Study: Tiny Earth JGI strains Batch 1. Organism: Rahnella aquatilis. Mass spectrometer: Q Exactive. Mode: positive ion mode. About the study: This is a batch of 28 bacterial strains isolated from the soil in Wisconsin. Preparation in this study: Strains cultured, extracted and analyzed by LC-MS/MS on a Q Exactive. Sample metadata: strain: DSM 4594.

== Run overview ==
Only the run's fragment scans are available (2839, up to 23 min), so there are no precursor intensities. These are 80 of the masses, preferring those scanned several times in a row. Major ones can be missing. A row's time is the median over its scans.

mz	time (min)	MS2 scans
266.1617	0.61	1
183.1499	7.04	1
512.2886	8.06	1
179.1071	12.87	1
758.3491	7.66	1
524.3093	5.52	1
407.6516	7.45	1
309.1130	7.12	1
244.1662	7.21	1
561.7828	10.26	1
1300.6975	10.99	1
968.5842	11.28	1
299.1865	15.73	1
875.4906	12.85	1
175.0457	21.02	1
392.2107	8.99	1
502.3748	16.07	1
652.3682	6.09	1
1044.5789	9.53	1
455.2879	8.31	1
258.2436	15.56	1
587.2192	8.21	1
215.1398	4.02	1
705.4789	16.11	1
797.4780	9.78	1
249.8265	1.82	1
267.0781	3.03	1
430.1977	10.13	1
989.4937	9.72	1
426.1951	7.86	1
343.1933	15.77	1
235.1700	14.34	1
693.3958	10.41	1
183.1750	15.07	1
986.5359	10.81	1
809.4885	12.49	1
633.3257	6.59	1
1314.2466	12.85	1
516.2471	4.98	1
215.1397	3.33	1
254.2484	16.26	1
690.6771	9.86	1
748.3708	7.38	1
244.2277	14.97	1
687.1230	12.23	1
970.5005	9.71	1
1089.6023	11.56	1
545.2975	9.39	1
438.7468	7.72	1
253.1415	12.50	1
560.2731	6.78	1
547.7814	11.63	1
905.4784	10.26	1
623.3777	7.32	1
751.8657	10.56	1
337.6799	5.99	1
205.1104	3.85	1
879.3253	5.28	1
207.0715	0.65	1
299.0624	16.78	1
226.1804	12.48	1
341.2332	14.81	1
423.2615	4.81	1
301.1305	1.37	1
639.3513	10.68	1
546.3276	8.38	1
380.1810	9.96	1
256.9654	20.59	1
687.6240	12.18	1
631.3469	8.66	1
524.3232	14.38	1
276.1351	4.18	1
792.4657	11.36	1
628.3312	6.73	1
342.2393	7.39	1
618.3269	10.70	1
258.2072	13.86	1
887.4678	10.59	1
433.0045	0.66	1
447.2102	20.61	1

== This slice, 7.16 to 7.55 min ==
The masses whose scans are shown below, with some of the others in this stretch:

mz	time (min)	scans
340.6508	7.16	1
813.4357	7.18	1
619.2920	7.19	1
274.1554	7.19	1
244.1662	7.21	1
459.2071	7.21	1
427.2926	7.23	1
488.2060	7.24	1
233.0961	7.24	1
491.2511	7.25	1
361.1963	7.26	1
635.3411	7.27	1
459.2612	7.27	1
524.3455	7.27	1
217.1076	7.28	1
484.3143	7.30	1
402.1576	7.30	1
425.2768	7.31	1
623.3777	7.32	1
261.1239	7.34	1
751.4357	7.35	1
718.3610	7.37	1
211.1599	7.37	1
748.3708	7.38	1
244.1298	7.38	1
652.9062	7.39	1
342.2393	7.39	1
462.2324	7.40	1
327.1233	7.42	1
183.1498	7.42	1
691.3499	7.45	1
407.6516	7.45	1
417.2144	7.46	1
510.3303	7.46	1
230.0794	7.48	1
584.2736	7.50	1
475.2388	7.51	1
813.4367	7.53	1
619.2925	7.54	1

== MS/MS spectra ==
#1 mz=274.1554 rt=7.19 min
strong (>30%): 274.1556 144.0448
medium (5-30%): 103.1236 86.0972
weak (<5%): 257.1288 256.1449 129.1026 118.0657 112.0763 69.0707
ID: Ion C15H20N3O2+, likely [M+H]+ of C15H19N3O2; structure open. Class: Indoles and derivatives.
Annotated peaks:
  86.0972 C5H12N+
  103.1236 C5H15N2+
  144.0448 C9H6NO+
  274.1556 precursor
Ranked candidates for C15H19N3O2 [M+H]+:
  NCCCCCNC(=O)C(=O)c1c[nH]c2ccccc12 (in silico) (0.23)
  not listed (0.77)

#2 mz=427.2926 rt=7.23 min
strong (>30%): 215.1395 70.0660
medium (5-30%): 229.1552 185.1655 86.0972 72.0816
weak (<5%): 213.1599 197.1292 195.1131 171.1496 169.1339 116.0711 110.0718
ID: Ion C21H39N4O5+, likely [M+H]+ of C21H38N4O5; structure open.
Annotated peaks:
  70.0660 C4H8N+
  72.0816 C4H10N+
  86.0972 C5H12N+
  169.1339 C9H17N2O+
  171.1496 C9H19N2O+
  185.1655 C10H21N2O+
  215.1395 C10H19N2O3+
  229.1552 C11H21N2O3+
Ranked candidates for C21H38N4O5 [M+H]+:
  CC(C)CC(NC(=O)C(N)C(C)C)C(=O)N1CCCC1C(=O)NC(C(=O)O)C(C)C (0.15)
  CCC(C)C(NC(=O)C(N)C(C)C)C(=O)N1CCCC1C(=O)NC(C(=O)O)C(C)C (in silico) (0.07)
  not listed (0.78)

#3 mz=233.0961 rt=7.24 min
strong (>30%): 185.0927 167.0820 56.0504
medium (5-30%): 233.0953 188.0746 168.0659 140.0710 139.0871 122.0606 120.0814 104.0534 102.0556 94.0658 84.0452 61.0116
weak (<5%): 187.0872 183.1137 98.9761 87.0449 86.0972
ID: The ion is C9H17N2O3S+. Class: Carboxylic acids and derivatives.
Annotated peaks:
  56.0504 C3H6N+
  61.0116 C2H5S+
  84.0452 C4H6NO+
  86.0972 C5H12N+
  94.0658 C6H8N+
  102.0556 C4H8NO2+
  104.0534 C4H10NS+
  120.0814 C8H10N+
  122.0606 C7H8NO+
  139.0871 C7H11N2O+ loss of C2H6O2S
  140.0710 C7H10NO2+ loss of C2H7NOS
  167.0820 C8H11N2O2+
  168.0659 C8H10NO3+
  185.0927 C8H13N2O3+ loss of CH4S
  188.0746 C8H14NO2S+ loss of CH3NO
  233.0953 precursor
Ranked candidates for C9H16N2O3S [M+H]+:
  CSCCC(N)C(=O)NC1(C(=O)O)CC1 (0.34)
  not listed (0.66)

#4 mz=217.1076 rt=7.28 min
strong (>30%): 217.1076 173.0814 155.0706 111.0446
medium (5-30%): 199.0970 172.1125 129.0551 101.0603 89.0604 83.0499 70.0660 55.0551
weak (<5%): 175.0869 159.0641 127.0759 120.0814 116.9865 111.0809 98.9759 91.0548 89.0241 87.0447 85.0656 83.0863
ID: Precursor ion composition C10H17O5+; no structure assigned.
Annotated peaks:
  55.0551 C4H7+
  83.0499 C5H7O+
  85.0656 C5H9O+
  89.0604 C4H9O2+
  101.0603 C5H9O2+
  111.0446 C6H7O2+
  127.0759 C7H11O2+ loss of C3H6O3
  129.0551 C6H9O3+ loss of C4H8O2
  155.0706 C8H11O3+ loss of C2H6O2
  173.0814 C8H13O4+ loss of C2H4O
  199.0970 C10H15O4+ loss of H2O
  217.1076 precursor

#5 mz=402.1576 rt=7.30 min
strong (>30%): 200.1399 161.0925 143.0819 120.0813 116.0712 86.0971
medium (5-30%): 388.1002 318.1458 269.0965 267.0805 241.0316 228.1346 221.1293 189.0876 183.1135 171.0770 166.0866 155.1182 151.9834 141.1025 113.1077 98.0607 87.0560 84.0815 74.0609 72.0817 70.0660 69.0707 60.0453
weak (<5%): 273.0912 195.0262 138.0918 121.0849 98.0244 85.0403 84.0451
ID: Fragments with one fitting formula: 171.0770 C7H11N2O3+, 161.0925 C6H13N2O3+, 155.1182 C8H15N2O+, 143.0819 C6H11N2O2+, 141.1025 C7H13N2O+, 120.0813 C8H10N+, 116.0712 C5H10NO2+, 113.1077 C6H13N2+, 98.0607 C5H8NO+, 87.0560 C3H7N2O+, 86.0971 C5H12N+, 84.0815 C5H10N+. No confident formula. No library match.

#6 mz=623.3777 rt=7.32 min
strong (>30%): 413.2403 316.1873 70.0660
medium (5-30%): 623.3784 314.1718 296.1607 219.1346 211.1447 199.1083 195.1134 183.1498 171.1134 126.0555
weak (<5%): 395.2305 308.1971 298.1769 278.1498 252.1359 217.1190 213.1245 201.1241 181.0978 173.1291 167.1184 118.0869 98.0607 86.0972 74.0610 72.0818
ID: Ion C30H51N6O8+, likely [M+H]+ of C30H50N6O8; structure open.
Annotated peaks:
  70.0660 C4H8N+
  74.0610 C3H8NO+
  86.0972 C5H12N+
  98.0607 C5H8NO+
  126.0555 C6H8NO2+
  171.1134 C8H15N2O2+
  183.1498 C10H19N2O+
  195.1134 C10H15N2O2+
  199.1083 C9H15N2O3+
  201.1241 C9H17N2O3+
  211.1447 C11H19N2O2+
  219.1346 C9H19N2O4+
  314.1718 C14H24N3O5+
  316.1873 C14H26N3O5+
  413.2403 C19H33N4O6+
  623.3784 precursor
Ranked candidates for C30H50N6O8 [M+H]+:
  CCC(C)C(NC(=O)C1CCCN1)C(=O)N1CCCC1C(=O)N1CCCC1C(=O)NC(C(=O)NC(C(=O)O)C(C)C)C(C)O (in silico) (0.18)
  not listed (0.82)

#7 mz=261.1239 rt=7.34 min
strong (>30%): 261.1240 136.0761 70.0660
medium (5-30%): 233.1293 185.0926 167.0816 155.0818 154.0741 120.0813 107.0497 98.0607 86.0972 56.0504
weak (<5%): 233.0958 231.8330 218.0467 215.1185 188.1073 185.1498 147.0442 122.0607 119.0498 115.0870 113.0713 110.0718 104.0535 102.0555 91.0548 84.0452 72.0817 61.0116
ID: The ion is C14H17N2O3+. Class: Carboxylic acids and derivatives. Possibly formed in the source.
Annotated peaks:
  56.0504 C3H6N+
  70.0660 C4H8N+
  84.0452 C4H6NO+
  86.0972 C5H12N+
  98.0607 C5H8NO+
  102.0555 C4H8NO2+
  107.0497 C7H7O+
  120.0813 C8H10N+
  136.0761 C8H10NO+
  147.0442 C9H7O2+
  155.0818 C7H11N2O2+
  167.0816 C8H11N2O2+ loss of C6H6O
  185.0926 C8H13N2O3+ loss of C6H4
  233.1293 C13H17N2O2+ loss of CO
  261.1240 precursor

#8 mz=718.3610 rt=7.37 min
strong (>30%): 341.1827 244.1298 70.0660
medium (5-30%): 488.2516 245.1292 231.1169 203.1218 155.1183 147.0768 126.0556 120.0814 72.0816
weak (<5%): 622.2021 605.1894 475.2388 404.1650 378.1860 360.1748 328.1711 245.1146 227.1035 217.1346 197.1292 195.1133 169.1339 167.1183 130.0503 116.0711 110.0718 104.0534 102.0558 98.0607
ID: Ion C34H52N7O8S+, likely [M+H]+ of C34H51N7O8S; structure open.
Annotated peaks:
  70.0660 C4H8N+
  72.0816 C4H10N+
  120.0814 C8H10N+
  126.0556 C6H8NO2+
  147.0768 C5H11N2O3+
  155.1183 C8H15N2O+
  197.1292 C10H17N2O2+
  203.1218 C9H19N2OS+
  217.1346 C13H17N2O+
  244.1298 C10H18N3O4+
  245.1292 C14H17N2O2+
  341.1827 C15H25N4O5+
  404.1650 C20H26N3O4S+
Ranked candidates for C34H51N7O8S [M+H]+:
  CSCCC(NC(=O)C(N)C(C)C)C(=O)NC(Cc1ccccc1)C(=O)N1CCCC1C(=O)N1CCCC1C(=O)NC(CCC(N)=O)C(=O)O (0.54)
  not listed (0.46)

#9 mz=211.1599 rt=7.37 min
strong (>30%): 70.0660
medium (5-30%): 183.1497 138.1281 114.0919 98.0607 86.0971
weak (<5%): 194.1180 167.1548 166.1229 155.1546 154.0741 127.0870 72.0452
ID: No confident formula. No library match.

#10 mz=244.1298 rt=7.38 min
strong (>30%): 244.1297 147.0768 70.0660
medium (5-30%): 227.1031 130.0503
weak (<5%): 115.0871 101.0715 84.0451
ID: The ion is C10H18N3O4+. Class: Carboxylic acids and derivatives. Possibly formed in the source.
Annotated peaks:
  70.0660 C4H8N+
  130.0503 C5H8NO3+
  147.0768 C5H11N2O3+ loss of C5H7NO
  227.1031 C10H15N2O4+ loss of NH3
  244.1297 precursor

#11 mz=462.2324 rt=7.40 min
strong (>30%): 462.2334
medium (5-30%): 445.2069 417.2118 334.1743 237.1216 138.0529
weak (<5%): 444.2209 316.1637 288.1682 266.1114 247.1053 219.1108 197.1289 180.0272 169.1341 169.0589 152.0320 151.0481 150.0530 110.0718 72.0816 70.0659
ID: Ion C20H33N5NaO6+, likely [M+Na]+ of C20H33N5O6; structure open.
Annotated peaks:
  70.0659 C4H8N+
  72.0816 C4H10N+
  110.0718 C5H8N3+
  138.0529 C5H9NNaO2+
  150.0530 C6H9NNaO2+
  151.0481 C5H8N2NaO2+
  152.0320 C5H7NNaO3+
  169.0589 C5H10N2NaO3+
  169.1341 C9H17N2O+
  197.1289 C10H17N2O2+
  219.1108 C10H16N2NaO2+
  237.1216 C10H18N2NaO3+
  288.1682 C11H22N5O4+
  417.2118 C19H30N4NaO5+ loss of CH3NO
  445.2069 C20H30N4NaO6+ loss of NH3
  462.2334 precursor
Ranked candidates for C20H33N5O6 [M+Na]+:
  CC(C)C(NC(=O)C1CCCN1)C(=O)N1CCCC1C(=O)NC(CCC(N)=O)C(=O)O (in silico) (0.13)
  not listed (0.87)

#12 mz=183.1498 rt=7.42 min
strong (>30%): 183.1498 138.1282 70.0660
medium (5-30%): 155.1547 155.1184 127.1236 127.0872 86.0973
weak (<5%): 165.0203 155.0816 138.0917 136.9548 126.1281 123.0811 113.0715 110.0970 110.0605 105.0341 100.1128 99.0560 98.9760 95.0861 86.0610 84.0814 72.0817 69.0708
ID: Ion C10H19N2O+, likely [M+H]+ of C10H18N2O; structure open.
Annotated peaks:
  70.0660 C4H8N+
  86.0973 C5H12N+ loss of C5H7NO
  110.0605 C6H8NO+ loss of C4H11N
  127.0872 C6H11N2O+ loss of C4H8
  127.1236 C7H15N2+ loss of C3H4O
  138.1282 C9H16N+ loss of CH3NO
  155.1184 C8H15N2O+ loss of C2H4
  155.1547 C9H19N2+ loss of CO
  183.1498 precursor

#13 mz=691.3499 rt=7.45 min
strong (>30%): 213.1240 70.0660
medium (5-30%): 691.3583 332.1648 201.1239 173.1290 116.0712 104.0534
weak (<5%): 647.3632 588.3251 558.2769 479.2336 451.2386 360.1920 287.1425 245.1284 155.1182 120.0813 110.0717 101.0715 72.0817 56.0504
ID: Ion C33H51N6O8S+, likely [M+H]+ of C33H50N6O8S; structure open.
Annotated peaks:
  70.0660 C4H8N+
  104.0534 C4H10NS+
  116.0712 C5H10NO2+
  173.1290 C8H17N2O2+
  201.1239 C9H17N2O3+
  213.1240 C10H17N2O3+
  691.3583 precursor
Ranked candidates for C33H50N6O8S [M+H]+:
  CSCCC(NC(=O)C(NC(=O)C(N)C(C)O)C(C)C)C(=O)NC(Cc1ccccc1)C(=O)N1CCCC1C(=O)N1CCCC1C(=O)O (in silico) (0.21)
  not listed (0.79)

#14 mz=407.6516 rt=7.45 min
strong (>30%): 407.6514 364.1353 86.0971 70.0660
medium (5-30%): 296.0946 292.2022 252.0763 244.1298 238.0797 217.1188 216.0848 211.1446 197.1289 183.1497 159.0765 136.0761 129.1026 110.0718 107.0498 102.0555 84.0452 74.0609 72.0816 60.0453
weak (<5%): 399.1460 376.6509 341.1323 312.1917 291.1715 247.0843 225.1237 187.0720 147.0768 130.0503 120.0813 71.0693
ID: Fragments with one fitting formula: 136.0761 C8H10NO+, 129.1026 C6H13N2O+, 110.0718 C5H8N3+, 107.0498 C7H7O+, 102.0555 C4H8NO2+, 86.0971 C5H12N+, 84.0452 C4H6NO+. No confident formula. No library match.

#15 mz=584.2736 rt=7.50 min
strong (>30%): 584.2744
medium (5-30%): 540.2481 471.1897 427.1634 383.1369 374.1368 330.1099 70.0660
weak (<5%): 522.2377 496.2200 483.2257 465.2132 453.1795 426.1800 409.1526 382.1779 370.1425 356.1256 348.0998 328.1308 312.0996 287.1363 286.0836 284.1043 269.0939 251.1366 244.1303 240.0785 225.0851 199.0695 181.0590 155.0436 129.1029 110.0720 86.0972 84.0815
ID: Ion C24H43N5NaO8S+, likely [M+Na]+ of C24H43N5O8S; structure open.
Annotated peaks:
  70.0660 C4H8N+
  225.0851 C8H14N2NaO4+
  251.1366 C8H19N4O5+
  383.1369 C14H24N4NaO5S+
  409.1526 C16H26N4NaO5S+
  426.1800 C16H29N5NaO5S+
  427.1634 C16H28N4NaO6S+
  453.1795 C18H30N4NaO6S+
  471.1897 C18H32N4NaO7S+
  540.2481 C22H39N5NaO7S+ loss of C2H4O
  584.2744 precursor

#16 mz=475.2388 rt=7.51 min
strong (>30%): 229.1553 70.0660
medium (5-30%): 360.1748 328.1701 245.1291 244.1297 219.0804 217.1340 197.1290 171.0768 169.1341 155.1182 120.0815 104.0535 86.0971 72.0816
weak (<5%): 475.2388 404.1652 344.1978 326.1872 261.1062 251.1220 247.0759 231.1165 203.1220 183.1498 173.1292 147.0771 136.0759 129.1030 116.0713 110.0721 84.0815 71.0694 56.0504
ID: Fragments with one fitting formula: 171.0768 C7H11N2O3+, 169.1341 C9H17N2O+, 155.1182 C8H15N2O+, 120.0815 C8H10N+, 86.0971 C5H12N+. No confident formula. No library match.

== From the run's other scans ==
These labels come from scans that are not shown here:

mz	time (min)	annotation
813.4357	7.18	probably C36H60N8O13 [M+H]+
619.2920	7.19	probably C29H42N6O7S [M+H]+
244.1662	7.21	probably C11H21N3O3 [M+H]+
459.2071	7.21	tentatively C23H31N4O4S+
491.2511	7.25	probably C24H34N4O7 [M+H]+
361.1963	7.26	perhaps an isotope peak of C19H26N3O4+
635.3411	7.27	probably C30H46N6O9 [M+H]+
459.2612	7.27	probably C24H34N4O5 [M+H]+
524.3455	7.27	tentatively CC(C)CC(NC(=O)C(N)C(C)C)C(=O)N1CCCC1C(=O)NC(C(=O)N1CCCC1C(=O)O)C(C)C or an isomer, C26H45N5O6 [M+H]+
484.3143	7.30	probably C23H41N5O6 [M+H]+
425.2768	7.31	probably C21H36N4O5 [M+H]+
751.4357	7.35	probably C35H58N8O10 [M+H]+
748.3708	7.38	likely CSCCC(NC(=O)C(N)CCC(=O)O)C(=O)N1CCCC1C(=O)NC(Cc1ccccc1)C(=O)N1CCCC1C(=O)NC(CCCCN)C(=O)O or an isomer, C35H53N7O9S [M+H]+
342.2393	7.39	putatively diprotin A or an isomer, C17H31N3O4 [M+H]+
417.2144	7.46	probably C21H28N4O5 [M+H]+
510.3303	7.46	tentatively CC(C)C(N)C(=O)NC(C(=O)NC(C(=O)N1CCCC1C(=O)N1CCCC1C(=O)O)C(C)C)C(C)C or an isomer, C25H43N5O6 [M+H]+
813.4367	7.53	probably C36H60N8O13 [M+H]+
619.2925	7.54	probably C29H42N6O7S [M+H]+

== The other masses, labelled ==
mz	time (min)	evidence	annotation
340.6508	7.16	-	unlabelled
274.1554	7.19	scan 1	probably C15H19N3O2 [M+H]+
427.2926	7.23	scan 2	probably C21H38N4O5 [M+H]+
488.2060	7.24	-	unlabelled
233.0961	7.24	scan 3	C9H17N2O3S+
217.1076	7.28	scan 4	C10H17O5+
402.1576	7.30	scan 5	unlabelled
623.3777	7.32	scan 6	probably C30H50N6O8 [M+H]+
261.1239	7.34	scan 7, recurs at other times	C14H17N2O3+ (perhaps background, or a peak's tail)
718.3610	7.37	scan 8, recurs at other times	probably C34H51N7O8S [M+H]+ (perhaps background, or a peak's tail)
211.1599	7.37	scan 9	unlabelled
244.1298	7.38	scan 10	C10H18N3O4+
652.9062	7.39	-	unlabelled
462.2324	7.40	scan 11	probably C20H33N5O6 [M+Na]+
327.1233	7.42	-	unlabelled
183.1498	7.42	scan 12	probably C10H18N2O [M+H]+
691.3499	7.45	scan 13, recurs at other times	probably C33H50N6O8S [M+H]+ (perhaps background, or a peak's tail)
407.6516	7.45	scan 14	unlabelled
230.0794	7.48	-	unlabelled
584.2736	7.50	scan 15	probably C24H43N5O8S [M+Na]+
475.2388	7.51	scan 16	unlabelled